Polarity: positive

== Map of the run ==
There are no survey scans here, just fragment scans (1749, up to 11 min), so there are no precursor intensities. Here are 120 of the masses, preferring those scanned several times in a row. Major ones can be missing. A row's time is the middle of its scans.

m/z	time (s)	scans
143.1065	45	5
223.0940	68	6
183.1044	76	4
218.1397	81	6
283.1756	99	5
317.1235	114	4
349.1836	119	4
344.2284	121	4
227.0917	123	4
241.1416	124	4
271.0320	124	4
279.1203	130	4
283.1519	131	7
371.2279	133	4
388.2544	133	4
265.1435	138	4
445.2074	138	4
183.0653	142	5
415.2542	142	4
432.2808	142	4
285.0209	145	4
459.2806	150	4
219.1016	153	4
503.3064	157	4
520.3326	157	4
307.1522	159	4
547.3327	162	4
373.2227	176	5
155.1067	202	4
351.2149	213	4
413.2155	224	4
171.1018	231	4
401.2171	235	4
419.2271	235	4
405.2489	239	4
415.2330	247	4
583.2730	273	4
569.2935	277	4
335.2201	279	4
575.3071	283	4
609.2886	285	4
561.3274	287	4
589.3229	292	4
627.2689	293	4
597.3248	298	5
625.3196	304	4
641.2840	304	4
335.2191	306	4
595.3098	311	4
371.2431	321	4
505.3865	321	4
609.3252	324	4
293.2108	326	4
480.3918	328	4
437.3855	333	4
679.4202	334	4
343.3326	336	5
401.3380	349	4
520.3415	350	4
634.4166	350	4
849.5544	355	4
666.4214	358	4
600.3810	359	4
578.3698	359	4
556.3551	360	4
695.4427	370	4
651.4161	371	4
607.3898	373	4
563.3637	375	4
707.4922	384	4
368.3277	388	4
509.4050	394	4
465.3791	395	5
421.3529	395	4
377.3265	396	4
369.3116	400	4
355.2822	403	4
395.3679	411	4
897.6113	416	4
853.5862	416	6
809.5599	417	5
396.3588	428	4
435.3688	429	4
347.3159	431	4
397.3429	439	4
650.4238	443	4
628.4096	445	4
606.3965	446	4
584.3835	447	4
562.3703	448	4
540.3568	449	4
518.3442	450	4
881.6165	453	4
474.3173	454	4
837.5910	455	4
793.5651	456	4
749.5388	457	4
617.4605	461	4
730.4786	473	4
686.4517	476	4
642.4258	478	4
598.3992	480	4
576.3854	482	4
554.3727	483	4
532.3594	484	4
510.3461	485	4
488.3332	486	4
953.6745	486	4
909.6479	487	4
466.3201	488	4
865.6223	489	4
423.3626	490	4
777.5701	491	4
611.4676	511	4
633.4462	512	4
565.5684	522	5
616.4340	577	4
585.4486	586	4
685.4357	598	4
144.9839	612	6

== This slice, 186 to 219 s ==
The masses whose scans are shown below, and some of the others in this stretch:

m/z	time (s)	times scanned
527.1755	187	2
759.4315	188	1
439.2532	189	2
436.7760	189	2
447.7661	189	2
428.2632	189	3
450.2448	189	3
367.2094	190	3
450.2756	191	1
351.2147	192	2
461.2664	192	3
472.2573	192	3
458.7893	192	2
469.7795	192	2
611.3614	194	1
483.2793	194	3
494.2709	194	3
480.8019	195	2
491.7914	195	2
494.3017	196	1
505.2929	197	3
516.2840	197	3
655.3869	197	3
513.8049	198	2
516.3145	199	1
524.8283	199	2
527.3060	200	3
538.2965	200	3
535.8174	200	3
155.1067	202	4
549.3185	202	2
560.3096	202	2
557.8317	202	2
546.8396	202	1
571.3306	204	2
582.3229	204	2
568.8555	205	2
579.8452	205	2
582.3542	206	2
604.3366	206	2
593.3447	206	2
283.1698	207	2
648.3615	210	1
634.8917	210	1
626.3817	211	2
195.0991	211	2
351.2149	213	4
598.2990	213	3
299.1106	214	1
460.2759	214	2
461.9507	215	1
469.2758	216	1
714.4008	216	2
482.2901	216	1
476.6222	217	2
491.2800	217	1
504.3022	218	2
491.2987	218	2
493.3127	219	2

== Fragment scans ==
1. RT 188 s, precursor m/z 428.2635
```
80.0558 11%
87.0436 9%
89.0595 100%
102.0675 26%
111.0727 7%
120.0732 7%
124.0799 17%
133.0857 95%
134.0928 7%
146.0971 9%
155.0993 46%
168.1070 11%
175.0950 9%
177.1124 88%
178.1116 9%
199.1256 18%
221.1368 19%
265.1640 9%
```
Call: Tentative composition C22H38NO7+. This scan alone may not settle the call. Estimated probability 0.81.
Peak assignments:
- 87.0436: C4H7O2+
- 89.0595: C4H9O2+
- 146.0971: C10H12N+
- 265.1640: C12H25O6+

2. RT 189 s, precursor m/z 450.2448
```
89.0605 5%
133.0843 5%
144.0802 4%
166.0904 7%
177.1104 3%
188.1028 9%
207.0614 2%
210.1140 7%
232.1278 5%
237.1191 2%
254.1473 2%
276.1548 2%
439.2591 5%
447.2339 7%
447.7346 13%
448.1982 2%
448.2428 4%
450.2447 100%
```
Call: Tentative composition C22H37NNaO7+. Another ion of the same compound would help confirm this.

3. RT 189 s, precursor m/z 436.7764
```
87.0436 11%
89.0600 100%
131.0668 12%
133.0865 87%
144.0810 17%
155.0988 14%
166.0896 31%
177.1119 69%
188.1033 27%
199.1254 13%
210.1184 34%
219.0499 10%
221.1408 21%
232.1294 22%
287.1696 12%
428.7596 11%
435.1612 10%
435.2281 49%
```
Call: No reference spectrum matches. No confident formula. Small ions: 144.0810 C10H10N+, 89.0600 C4H9O2+, 87.0436 C4H7O2+.

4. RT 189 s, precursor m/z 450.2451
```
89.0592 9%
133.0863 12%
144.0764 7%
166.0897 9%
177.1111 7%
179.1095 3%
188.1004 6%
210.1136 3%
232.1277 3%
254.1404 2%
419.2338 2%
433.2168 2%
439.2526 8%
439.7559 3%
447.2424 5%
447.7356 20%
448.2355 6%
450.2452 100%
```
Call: Tentative composition C22H37NNaO7+. Another ion of the same compound would help confirm this.

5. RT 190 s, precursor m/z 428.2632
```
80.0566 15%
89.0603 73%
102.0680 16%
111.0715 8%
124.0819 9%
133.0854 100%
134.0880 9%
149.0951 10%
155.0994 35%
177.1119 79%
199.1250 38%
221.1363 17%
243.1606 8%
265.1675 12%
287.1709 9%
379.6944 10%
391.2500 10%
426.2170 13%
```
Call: Tentative composition C22H38NO7+. This scan alone may not settle the call. Estimated probability 0.81.
Peak assignments:
- 89.0603: C4H9O2+
- 149.0951: C10H13O+
- 265.1675: C15H23NO3+•

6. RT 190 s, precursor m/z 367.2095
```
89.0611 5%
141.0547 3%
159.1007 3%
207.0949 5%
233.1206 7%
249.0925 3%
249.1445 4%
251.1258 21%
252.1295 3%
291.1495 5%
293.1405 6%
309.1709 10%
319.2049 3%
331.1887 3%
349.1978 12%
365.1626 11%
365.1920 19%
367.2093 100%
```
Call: Tentative composition C18H32NaO6+.

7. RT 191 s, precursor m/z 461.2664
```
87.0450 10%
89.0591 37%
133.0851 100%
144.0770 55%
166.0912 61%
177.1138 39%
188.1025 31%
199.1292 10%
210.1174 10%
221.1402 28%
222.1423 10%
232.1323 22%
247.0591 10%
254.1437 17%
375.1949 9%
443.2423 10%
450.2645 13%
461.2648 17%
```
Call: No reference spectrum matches. No confident formula. Small ions: 89.0591 C4H9O2+.

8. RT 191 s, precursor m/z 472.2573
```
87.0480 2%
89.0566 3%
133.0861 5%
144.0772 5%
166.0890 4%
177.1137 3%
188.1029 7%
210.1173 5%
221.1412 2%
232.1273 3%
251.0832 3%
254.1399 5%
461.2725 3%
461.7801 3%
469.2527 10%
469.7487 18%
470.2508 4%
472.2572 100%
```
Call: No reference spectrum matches. No confident formula.

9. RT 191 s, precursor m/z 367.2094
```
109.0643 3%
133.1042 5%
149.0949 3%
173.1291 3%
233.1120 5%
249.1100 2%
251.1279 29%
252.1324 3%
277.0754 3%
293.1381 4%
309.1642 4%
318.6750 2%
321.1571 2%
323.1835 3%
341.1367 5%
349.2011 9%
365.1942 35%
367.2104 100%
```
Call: Tentative composition C18H32NaO6+. This scan alone may not settle the call.

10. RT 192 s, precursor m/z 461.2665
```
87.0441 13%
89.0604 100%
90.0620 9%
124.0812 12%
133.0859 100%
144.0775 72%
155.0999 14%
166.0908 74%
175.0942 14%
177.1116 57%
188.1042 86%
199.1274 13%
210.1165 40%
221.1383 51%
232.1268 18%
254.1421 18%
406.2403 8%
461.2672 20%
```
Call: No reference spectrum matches. No confident formula. Small ions: 87.0441 C4H7O2+.

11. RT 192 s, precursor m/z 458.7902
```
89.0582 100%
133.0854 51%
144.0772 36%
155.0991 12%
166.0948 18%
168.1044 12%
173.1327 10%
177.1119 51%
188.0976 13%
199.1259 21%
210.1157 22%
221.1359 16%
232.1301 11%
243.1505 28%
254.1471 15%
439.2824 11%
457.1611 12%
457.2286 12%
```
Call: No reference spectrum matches. No confident formula. Small ions: 173.1327 C13H17+.

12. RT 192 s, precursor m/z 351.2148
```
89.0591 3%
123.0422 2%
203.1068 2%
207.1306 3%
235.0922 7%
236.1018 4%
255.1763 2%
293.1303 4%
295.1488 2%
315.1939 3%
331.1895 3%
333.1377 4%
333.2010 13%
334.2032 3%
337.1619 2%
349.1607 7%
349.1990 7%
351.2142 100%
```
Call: Tentative composition C20H31O5+. This scan alone may not settle the call.

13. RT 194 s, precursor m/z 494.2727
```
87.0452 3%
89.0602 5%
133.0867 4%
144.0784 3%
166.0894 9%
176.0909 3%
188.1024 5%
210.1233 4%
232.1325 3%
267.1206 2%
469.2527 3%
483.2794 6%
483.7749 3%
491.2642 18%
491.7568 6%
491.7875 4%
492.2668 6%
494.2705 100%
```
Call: Tentative composition C24H41NNaO8+. Another ion of the same compound would help confirm this.

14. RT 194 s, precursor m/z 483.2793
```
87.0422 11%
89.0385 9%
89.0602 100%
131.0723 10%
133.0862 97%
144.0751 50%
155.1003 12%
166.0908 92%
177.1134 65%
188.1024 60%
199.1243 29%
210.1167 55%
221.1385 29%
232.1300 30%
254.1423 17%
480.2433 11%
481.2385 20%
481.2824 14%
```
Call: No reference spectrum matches. No confident formula. Small ions: 89.0602 C4H9O2+, 89.0385 C7H5+.

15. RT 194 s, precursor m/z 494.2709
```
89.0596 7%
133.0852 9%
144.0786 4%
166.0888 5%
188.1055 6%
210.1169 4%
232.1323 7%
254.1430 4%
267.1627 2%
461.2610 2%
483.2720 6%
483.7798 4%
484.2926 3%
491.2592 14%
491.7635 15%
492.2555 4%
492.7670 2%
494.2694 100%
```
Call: Tentative composition C24H41NNaO8+. Another ion of the same compound would help confirm this.

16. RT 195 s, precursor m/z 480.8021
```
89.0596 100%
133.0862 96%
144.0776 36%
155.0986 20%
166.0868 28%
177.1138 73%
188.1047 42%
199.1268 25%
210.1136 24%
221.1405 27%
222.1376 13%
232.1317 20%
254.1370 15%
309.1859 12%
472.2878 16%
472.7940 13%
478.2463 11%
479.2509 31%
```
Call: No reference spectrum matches. No confident formula. Small ions: 89.0596 C4H9O2+.

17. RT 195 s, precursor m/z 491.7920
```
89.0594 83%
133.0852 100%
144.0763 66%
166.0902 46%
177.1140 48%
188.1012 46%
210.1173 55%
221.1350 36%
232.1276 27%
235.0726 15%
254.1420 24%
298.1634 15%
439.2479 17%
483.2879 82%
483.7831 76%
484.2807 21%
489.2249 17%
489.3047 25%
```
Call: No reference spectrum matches. No confident formula. Small ions: 144.0763 C5H10N3O2+, 89.0594 C4H9O2+.

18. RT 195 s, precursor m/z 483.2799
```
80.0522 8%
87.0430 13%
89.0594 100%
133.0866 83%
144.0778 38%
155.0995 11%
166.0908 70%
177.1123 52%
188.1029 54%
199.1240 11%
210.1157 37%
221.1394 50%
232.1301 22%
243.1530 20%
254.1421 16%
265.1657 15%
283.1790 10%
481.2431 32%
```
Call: Tentative composition C22H43O11+. Another ion of the same compound would help confirm this.

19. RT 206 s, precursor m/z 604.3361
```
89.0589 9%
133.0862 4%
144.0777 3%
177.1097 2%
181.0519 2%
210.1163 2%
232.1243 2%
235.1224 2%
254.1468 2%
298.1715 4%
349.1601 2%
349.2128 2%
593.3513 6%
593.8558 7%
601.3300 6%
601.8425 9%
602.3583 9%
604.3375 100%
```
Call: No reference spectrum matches. No confident formula. Small ions: 89.0589 C4H9O2+.

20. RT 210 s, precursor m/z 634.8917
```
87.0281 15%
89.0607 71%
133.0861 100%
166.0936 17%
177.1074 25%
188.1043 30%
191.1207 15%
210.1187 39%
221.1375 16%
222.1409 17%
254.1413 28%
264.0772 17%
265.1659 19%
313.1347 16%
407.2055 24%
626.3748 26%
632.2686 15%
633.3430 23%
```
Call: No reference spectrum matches. No confident formula.

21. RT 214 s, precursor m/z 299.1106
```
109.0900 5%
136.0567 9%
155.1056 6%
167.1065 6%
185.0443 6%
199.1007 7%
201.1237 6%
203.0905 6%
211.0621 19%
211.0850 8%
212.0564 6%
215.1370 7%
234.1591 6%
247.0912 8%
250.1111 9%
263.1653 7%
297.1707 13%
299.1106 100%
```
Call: Tentative composition C12H20NaO7+. This scan alone may not settle the call.

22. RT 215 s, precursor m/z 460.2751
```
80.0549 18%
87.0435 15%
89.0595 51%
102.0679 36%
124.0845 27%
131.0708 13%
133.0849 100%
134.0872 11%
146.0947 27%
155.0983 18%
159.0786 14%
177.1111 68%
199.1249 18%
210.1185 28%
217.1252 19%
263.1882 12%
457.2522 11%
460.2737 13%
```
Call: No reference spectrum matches. No confident formula. Small ions: 89.0595 C4H9O2+, 87.0435 C4H7O2+.

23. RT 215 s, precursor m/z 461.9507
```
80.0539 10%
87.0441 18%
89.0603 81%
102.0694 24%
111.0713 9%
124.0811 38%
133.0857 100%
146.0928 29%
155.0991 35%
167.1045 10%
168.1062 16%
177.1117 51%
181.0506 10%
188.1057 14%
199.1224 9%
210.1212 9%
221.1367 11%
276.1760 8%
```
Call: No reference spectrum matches. No confident formula. Small ions: 89.0603 C4H9O2+, 87.0441 C4H7O2+.

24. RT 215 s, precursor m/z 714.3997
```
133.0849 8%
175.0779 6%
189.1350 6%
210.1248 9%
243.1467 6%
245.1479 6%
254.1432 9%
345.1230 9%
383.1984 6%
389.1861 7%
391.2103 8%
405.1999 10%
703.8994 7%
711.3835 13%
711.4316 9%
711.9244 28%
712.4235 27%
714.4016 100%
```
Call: Tentative composition C34H61NNaO13+. Another ion of the same compound would help confirm this.

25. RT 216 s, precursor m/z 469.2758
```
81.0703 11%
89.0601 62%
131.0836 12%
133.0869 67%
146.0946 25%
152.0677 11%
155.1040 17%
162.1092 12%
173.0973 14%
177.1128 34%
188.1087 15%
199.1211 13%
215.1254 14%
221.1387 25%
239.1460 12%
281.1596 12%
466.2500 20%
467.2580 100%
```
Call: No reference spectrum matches. No confident formula. Small ions: 89.0601 C4H9O2+, 81.0703 C6H9+.

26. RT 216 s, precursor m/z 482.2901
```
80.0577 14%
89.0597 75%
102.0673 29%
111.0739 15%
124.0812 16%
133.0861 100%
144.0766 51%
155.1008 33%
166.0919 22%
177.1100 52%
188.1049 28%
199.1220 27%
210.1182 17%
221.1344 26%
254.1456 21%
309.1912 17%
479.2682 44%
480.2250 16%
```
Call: Tentative composition C29H40NO5+.

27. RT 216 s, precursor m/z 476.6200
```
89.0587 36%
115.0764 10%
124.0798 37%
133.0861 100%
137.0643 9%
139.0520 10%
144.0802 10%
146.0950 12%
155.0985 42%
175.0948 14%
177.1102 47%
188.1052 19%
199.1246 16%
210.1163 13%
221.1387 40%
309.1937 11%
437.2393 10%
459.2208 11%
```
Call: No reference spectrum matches. No confident formula. Small ions: 144.0802 C10H10N+.

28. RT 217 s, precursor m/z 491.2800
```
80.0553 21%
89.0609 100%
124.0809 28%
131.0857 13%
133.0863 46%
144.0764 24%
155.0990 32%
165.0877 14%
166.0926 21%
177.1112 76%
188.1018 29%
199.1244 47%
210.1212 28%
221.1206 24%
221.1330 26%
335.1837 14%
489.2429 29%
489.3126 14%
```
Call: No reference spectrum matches. No confident formula. Small ions: 144.0764 C5H10N3O2+, 131.0857 C10H11+.

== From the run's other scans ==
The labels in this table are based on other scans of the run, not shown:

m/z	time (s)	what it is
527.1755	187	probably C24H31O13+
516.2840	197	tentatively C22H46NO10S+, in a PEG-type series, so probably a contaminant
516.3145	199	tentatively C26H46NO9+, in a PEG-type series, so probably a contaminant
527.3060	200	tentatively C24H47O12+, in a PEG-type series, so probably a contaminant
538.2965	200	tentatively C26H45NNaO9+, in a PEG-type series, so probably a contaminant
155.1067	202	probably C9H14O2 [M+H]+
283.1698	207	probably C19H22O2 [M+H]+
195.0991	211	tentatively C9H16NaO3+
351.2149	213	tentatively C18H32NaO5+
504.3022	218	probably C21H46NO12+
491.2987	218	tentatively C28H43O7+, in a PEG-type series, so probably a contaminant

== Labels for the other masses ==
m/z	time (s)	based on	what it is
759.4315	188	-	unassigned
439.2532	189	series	likely an ethoxylated polymer, one of a series with steps of C2H4O
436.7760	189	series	likely an ethoxylated polymer, one of a series with steps of C2H4O
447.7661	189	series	likely an ethoxylated polymer, one of a series with steps of C2H4O
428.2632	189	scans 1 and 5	tentatively C22H38NO7+, in a PEG-type series, so probably a contaminant
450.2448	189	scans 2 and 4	tentatively C22H37NNaO7+, in a PEG-type series, so probably a contaminant
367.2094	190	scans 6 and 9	tentatively C18H32NaO6+
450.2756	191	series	likely an ethoxylated polymer, one of a series with steps of C2H4O
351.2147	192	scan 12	tentatively C20H31O5+
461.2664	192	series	likely an ethoxylated polymer, one of a series with steps of C2H4O
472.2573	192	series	likely an ethoxylated polymer, one of a series with steps of C2H4O
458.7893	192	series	likely an ethoxylated polymer, one of a series with steps of C2H4O
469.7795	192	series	likely an ethoxylated polymer, one of a series with steps of C2H4O
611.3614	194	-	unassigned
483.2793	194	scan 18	tentatively C22H43O11+, in a PEG-type series, so probably a contaminant
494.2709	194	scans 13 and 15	tentatively C24H41NNaO8+, in a PEG-type series, so probably a contaminant
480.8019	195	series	likely an ethoxylated polymer, one of a series with steps of C2H4O
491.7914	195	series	likely an ethoxylated polymer, one of a series with steps of C2H4O
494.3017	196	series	likely an ethoxylated polymer, one of a series with steps of C2H4O
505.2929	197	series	likely an ethoxylated polymer, one of a series with steps of C2H4O
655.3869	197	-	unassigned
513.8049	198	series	likely an ethoxylated polymer, one of a series with steps of C2H4O
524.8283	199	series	likely an ethoxylated polymer, one of a series with steps of C2H4O
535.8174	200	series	likely an ethoxylated polymer, one of a series with steps of C2H4O
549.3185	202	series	likely an ethoxylated polymer, one of a series with steps of C2H4O
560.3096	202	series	likely an ethoxylated polymer, one of a series with steps of C2H4O
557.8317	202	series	likely an ethoxylated polymer, one of a series with steps of C2H4O
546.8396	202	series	likely an ethoxylated polymer, one of a series with steps of C2H4O
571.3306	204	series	likely an ethoxylated polymer, one of a series with steps of C2H4O
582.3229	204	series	likely an ethoxylated polymer, one of a series with steps of C2H4O
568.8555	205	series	likely an ethoxylated polymer, one of a series with steps of C2H4O
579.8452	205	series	likely an ethoxylated polymer, one of a series with steps of C2H4O
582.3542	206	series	likely an ethoxylated polymer, one of a series with steps of C2H4O
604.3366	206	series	likely an ethoxylated polymer, one of a series with steps of C2H4O
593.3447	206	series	likely an ethoxylated polymer, one of a series with steps of C2H4O
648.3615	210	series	likely an ethoxylated polymer, one of a series with steps of C2H4O
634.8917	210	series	likely an ethoxylated polymer, one of a series with steps of C2H4O
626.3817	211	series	likely an ethoxylated polymer, one of a series with steps of C2H4O
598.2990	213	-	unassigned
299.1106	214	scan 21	tentatively C12H20NaO7+
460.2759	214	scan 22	unassigned
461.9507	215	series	likely an ethoxylated polymer, one of a series with steps of C2H4O
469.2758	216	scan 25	unassigned
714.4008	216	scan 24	tentatively C34H61NNaO13+, in a PEG-type series, so probably a contaminant
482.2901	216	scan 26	tentatively C29H40NO5+
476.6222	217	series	likely an ethoxylated polymer, one of a series with steps of C2H4O
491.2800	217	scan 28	unassigned
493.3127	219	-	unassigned